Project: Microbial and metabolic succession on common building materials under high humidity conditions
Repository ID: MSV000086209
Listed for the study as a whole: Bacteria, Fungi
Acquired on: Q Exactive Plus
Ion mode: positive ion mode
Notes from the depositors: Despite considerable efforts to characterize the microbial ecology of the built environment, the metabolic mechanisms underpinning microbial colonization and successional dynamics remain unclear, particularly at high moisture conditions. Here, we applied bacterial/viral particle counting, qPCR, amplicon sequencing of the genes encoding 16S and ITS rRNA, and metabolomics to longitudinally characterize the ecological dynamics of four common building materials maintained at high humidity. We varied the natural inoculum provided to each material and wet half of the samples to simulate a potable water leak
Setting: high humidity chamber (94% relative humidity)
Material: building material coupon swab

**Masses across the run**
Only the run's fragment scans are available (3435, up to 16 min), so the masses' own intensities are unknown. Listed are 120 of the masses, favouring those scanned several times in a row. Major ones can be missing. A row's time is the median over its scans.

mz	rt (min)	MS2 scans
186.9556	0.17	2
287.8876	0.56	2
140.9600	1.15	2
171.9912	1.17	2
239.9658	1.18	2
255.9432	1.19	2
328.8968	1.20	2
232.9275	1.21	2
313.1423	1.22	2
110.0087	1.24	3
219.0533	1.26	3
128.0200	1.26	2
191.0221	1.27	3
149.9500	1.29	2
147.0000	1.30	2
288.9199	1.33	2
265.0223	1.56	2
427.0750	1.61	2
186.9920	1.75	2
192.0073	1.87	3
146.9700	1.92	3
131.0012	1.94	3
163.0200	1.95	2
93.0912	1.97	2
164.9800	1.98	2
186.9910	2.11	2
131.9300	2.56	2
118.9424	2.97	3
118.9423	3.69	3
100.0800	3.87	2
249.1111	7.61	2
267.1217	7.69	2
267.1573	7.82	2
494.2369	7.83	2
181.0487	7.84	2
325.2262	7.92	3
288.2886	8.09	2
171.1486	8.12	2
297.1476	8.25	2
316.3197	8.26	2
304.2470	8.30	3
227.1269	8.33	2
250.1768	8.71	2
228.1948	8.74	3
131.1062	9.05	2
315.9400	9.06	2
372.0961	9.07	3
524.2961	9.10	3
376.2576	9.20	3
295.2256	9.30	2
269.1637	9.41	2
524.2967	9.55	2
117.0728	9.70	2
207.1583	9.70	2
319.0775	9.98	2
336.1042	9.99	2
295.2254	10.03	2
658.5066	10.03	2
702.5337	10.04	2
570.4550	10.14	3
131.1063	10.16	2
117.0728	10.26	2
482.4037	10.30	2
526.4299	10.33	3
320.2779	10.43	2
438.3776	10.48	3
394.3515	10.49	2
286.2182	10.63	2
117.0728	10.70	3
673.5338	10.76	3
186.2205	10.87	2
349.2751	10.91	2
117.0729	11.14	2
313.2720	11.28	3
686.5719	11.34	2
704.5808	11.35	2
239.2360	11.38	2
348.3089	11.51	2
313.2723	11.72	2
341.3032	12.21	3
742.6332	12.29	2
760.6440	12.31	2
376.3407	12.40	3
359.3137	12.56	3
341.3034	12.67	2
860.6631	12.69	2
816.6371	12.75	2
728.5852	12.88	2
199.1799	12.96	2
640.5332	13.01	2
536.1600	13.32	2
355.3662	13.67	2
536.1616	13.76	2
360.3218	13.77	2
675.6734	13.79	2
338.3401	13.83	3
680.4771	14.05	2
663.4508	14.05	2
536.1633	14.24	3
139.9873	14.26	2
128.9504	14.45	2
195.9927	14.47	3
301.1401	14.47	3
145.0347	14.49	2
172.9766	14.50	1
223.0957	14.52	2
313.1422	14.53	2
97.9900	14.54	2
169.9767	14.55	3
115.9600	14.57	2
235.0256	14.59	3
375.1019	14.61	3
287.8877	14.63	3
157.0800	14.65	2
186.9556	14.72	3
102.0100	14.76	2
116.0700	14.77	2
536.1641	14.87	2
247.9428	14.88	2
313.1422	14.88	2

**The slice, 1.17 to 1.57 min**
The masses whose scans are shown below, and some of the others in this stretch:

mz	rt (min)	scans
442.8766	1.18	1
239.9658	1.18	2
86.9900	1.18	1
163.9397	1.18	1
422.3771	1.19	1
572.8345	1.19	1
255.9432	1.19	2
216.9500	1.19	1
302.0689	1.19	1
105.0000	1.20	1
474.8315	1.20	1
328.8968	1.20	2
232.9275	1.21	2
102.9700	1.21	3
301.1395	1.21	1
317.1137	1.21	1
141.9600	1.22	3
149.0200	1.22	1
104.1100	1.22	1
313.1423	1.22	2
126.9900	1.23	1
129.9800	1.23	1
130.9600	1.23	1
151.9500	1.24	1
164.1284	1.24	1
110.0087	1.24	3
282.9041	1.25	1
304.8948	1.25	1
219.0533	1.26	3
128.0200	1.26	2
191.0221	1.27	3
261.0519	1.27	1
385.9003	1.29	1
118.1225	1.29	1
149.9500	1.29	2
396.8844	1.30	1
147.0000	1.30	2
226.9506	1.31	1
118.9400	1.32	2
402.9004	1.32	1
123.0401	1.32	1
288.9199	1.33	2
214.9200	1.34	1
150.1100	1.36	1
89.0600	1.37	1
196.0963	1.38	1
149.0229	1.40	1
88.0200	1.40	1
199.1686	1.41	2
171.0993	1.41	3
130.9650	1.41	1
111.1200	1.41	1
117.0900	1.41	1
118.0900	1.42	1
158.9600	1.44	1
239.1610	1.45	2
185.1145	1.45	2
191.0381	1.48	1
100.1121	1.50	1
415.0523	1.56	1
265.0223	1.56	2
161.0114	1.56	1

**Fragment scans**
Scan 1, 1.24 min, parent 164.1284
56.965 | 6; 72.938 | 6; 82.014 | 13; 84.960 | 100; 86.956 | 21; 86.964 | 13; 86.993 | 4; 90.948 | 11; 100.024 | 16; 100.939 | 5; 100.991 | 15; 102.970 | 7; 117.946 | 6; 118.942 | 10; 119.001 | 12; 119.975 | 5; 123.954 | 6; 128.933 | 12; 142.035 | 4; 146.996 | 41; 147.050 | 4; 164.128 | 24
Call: Best ion formula, uncertain: C7H18NO3+. Some main peaks are unassigned, so the spectrum may be mixed.

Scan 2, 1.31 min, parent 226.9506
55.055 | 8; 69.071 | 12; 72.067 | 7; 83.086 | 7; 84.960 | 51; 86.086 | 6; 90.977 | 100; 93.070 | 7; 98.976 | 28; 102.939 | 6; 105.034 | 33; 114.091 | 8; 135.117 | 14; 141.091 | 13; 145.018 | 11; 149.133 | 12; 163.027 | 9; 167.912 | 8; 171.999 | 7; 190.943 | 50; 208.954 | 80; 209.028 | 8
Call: Reads as salt cluster ion. This scan alone may not settle the call.

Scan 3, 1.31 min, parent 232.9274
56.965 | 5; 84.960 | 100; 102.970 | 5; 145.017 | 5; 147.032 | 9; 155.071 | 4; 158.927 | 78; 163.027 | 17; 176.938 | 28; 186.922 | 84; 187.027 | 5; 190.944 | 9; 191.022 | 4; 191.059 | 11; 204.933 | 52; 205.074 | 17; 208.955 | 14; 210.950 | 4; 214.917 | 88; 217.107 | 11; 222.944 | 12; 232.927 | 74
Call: Reads as inorganic or metal-containing ion.

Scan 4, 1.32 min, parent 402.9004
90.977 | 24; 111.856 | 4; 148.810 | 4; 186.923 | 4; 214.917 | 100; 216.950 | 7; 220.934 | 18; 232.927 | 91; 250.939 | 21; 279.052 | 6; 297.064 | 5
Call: Reads as inorganic or metal-containing ion.

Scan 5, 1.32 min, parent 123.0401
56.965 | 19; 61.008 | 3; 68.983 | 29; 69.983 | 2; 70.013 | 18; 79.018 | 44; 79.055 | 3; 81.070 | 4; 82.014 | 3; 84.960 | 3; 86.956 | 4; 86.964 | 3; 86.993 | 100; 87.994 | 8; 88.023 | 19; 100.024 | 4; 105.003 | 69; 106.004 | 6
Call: Best ion formula, uncertain: C5H8NaO2+. Another ion of the same compound would help confirm this. Some main peaks are unassigned, so the spectrum may be mixed.

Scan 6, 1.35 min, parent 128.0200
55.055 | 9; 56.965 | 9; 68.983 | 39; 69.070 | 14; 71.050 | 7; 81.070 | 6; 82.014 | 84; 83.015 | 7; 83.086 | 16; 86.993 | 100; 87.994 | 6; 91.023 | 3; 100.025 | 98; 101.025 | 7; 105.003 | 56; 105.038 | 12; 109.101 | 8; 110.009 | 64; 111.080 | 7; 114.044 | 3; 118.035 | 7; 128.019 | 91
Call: Reads as magnesium adduct ion (MgC3H6NO3+).

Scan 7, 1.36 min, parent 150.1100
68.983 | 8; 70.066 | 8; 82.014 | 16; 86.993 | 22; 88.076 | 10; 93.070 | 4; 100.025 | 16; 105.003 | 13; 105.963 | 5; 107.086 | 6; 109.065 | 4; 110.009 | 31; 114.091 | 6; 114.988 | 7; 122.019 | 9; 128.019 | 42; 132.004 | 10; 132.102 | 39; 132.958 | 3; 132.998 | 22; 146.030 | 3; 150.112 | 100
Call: No confident formula. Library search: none.

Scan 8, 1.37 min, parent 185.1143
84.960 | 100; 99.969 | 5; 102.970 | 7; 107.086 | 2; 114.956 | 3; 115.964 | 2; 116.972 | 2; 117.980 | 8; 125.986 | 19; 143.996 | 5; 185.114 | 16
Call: Best ion formula, uncertain: C10H17O3+. Another ion of the same compound would help confirm this. Some main peaks are unassigned, so the spectrum may be mixed.

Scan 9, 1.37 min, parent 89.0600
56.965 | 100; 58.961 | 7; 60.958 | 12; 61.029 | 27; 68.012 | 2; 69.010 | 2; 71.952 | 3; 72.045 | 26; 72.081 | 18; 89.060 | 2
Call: Composition C4H9O2+; not identified further. This scan alone may not settle the call. Some main peaks are unassigned, so the spectrum may be mixed.

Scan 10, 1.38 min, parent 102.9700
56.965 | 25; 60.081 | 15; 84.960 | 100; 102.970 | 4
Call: Reads as inorganic or metal-containing ion.

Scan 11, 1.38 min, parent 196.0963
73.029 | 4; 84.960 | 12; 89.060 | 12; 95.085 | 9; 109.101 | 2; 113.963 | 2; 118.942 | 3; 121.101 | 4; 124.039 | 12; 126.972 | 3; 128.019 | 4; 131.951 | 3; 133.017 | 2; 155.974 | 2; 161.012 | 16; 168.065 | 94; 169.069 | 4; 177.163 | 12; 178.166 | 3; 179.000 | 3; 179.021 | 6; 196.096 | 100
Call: Likely formula C10H14NO3 ([M]+, ion C10H14NO3+).
Candidates for C10H14NO3 [M]+, with the chance of each: CCOC(=O)c1ccc[n+](CCO)c1 (in silico): 0.13; CCOC(=O)c1cc[n+](CCO)cc1 (in silico): 0.07; not listed: 0.80
Annotated peaks: 73.029 C3H5O2+; 89.060 C4H9O2+; 95.085 C7H11+; 121.101 C9H13+ (loss of CHNO3); 124.039 C6H6NO2+ (loss of C4H8O); 168.065 C8H10NO3+ (loss of C2H4); 196.096 precursor

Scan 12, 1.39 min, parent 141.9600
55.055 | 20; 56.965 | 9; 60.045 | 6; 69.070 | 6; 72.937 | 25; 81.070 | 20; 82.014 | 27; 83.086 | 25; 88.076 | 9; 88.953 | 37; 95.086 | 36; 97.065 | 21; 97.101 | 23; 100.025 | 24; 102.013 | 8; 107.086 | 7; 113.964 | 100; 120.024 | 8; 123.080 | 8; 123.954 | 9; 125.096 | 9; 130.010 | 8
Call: No confident formula. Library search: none.

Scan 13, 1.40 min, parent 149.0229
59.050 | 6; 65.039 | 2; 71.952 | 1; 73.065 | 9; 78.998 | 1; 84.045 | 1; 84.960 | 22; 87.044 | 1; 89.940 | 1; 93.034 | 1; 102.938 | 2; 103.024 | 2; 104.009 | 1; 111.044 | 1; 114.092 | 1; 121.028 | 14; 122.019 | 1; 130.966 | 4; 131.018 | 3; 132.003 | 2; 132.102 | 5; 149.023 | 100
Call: Composition C8H5O3+; not identified further.

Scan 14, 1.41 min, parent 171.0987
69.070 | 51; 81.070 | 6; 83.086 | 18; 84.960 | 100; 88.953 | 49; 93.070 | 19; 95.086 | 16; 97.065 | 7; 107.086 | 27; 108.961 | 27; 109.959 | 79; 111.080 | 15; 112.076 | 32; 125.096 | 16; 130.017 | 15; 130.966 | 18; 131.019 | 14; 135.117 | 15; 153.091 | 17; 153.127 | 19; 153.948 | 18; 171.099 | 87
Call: Best ion formula, uncertain: C7H16NaO3+. Another ion of the same compound would help confirm this. Some main peaks are unassigned, so the spectrum may be mixed.

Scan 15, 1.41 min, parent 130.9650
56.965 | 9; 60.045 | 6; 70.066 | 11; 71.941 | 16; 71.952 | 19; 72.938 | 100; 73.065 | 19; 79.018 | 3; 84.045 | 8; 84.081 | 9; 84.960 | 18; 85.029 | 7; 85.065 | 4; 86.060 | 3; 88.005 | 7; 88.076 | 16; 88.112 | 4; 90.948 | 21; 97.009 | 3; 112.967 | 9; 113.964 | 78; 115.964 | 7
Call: Reads as iron adduct ion (FeC2H5NO2+). This scan alone may not settle the call.

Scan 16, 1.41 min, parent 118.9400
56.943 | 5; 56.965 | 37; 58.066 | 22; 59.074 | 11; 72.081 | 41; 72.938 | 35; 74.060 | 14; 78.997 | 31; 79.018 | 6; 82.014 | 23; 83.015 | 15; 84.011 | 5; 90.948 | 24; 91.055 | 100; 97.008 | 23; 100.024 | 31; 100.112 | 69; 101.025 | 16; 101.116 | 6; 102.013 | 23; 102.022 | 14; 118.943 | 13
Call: No confident formula. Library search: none.

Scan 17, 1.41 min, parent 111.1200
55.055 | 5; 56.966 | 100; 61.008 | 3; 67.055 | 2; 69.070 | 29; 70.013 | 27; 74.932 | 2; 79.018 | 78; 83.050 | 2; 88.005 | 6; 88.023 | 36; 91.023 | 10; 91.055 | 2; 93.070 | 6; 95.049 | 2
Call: No confident formula. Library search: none.

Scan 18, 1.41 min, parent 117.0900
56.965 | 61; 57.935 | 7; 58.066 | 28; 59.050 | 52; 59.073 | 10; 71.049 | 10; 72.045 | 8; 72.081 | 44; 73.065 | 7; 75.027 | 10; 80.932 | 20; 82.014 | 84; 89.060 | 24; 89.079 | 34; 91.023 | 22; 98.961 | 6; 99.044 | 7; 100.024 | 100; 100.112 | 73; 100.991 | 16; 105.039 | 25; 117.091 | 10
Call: Best ion formula, uncertain: C6H13O2+. Some main peaks are unassigned, so the spectrum may be mixed.

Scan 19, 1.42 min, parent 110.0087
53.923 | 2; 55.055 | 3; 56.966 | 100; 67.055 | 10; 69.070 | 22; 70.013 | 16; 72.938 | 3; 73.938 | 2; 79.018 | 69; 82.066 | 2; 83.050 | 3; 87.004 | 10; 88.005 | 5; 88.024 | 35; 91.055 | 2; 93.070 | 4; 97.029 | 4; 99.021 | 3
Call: No confident formula. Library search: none.

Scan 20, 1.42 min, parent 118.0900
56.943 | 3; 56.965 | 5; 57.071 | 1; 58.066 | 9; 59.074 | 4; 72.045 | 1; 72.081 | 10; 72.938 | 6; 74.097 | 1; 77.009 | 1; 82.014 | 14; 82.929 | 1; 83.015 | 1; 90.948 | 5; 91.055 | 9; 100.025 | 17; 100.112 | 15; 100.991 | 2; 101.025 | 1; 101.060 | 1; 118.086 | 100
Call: No confident formula. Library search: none.

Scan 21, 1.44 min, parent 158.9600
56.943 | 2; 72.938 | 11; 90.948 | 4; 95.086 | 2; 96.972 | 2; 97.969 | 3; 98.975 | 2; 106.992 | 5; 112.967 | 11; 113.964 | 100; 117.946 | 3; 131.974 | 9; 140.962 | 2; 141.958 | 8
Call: Reads as inorganic or metal-containing ion.

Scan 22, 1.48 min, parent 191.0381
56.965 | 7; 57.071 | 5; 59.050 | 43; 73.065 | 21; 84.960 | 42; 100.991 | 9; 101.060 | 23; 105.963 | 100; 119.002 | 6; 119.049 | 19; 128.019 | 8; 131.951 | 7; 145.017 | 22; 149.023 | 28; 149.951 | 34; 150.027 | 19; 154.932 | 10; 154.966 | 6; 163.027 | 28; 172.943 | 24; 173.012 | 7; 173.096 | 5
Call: Small ions: 59.050 C3H7O+, 57.071 C4H9+. No confident formula. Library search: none.

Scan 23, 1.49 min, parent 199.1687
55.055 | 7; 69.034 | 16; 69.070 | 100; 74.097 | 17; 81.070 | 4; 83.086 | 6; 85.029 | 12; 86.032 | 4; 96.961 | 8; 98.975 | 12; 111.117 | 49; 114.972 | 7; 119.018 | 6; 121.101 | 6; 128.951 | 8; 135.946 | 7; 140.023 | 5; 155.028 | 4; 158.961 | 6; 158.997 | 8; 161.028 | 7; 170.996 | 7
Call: Likely formula C12H22O2 ([M+H]+, ion C12H23O2+).
Annotated peaks: 55.055 C4H7+; 69.034 C4H5O+; 69.070 C5H9+; 83.086 C6H11+; 85.029 C4H5O2+; 111.117 C8H15+ (loss of C4H8O2); 121.101 C9H13+

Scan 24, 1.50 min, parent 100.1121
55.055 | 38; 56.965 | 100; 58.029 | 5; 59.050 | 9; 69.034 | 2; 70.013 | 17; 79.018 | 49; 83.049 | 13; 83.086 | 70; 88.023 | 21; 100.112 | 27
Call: Composition C6H14N+; not identified further.

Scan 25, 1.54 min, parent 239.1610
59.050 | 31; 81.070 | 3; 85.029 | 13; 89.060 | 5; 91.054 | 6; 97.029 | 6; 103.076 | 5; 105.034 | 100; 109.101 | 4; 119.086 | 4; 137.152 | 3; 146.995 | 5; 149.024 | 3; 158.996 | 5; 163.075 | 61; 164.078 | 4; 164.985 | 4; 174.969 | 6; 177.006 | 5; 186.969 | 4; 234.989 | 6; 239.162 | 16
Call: Small ions: 89.060 C4H9O2+, 59.050 C3H7O+. No confident formula. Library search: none.

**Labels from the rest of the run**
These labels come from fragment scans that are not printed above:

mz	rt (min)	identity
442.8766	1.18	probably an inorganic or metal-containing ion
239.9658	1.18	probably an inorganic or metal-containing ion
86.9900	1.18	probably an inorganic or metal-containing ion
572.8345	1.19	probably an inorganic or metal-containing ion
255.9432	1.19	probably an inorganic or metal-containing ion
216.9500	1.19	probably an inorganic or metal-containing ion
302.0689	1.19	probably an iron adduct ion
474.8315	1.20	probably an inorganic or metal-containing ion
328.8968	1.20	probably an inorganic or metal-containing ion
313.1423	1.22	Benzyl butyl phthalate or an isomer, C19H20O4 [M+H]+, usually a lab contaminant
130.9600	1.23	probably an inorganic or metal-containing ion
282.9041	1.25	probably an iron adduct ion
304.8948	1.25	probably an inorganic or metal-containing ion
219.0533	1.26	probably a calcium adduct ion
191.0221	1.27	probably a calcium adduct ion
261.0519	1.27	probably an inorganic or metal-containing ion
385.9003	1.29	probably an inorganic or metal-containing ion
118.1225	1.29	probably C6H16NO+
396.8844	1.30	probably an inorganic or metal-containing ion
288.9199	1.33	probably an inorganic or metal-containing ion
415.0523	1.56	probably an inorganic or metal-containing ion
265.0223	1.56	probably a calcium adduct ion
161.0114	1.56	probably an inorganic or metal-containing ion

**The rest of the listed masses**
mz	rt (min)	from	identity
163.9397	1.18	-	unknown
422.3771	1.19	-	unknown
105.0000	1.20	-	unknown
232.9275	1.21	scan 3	probably an inorganic or metal-containing ion
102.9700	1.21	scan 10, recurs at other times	probably an inorganic or metal-containing ion (perhaps background, or a peak's tail)
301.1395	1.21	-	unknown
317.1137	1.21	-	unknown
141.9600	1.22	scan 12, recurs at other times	unknown (perhaps background, or a peak's tail)
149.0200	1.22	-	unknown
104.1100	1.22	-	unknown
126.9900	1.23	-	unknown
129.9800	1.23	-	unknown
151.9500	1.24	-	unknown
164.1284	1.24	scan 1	tentatively C7H18NO3+ (the spectrum may be mixed)
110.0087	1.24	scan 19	unknown
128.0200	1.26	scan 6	probably a magnesium adduct ion
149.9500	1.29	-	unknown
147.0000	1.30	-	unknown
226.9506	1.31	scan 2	probably a salt cluster ion
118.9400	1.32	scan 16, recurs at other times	unknown (perhaps background, or a peak's tail)
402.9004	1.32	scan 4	probably an inorganic or metal-containing ion
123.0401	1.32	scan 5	tentatively C5H8NaO2+ (the spectrum may be mixed)
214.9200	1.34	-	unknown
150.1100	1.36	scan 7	unknown
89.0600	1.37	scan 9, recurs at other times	probably C4H9O2+ (the spectrum may be mixed) (perhaps background, or a peak's tail)
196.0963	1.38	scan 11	probably C10H14NO3 [M]+
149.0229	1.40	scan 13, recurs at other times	probably C8H5O3+ (perhaps background, or a peak's tail)
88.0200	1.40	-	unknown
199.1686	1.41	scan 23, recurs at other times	probably C12H22O2 [M+H]+ (perhaps background, or a peak's tail)
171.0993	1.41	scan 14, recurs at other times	tentatively C7H16NaO3+ (the spectrum may be mixed) (perhaps background, or a peak's tail)
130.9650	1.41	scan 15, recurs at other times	probably an iron adduct ion (perhaps background, or a peak's tail)
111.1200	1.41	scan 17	unknown
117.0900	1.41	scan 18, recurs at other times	tentatively C6H13O2+ (the spectrum may be mixed) (perhaps background, or a peak's tail)
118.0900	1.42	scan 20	unknown
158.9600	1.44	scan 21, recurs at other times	probably an inorganic or metal-containing ion (perhaps background, or a peak's tail)
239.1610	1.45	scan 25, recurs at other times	unknown (perhaps background, or a peak's tail)
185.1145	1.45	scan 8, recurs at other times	tentatively C10H17O3+ (the spectrum may be mixed) (perhaps background, or a peak's tail)
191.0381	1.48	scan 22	unknown
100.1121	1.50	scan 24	probably C6H14N+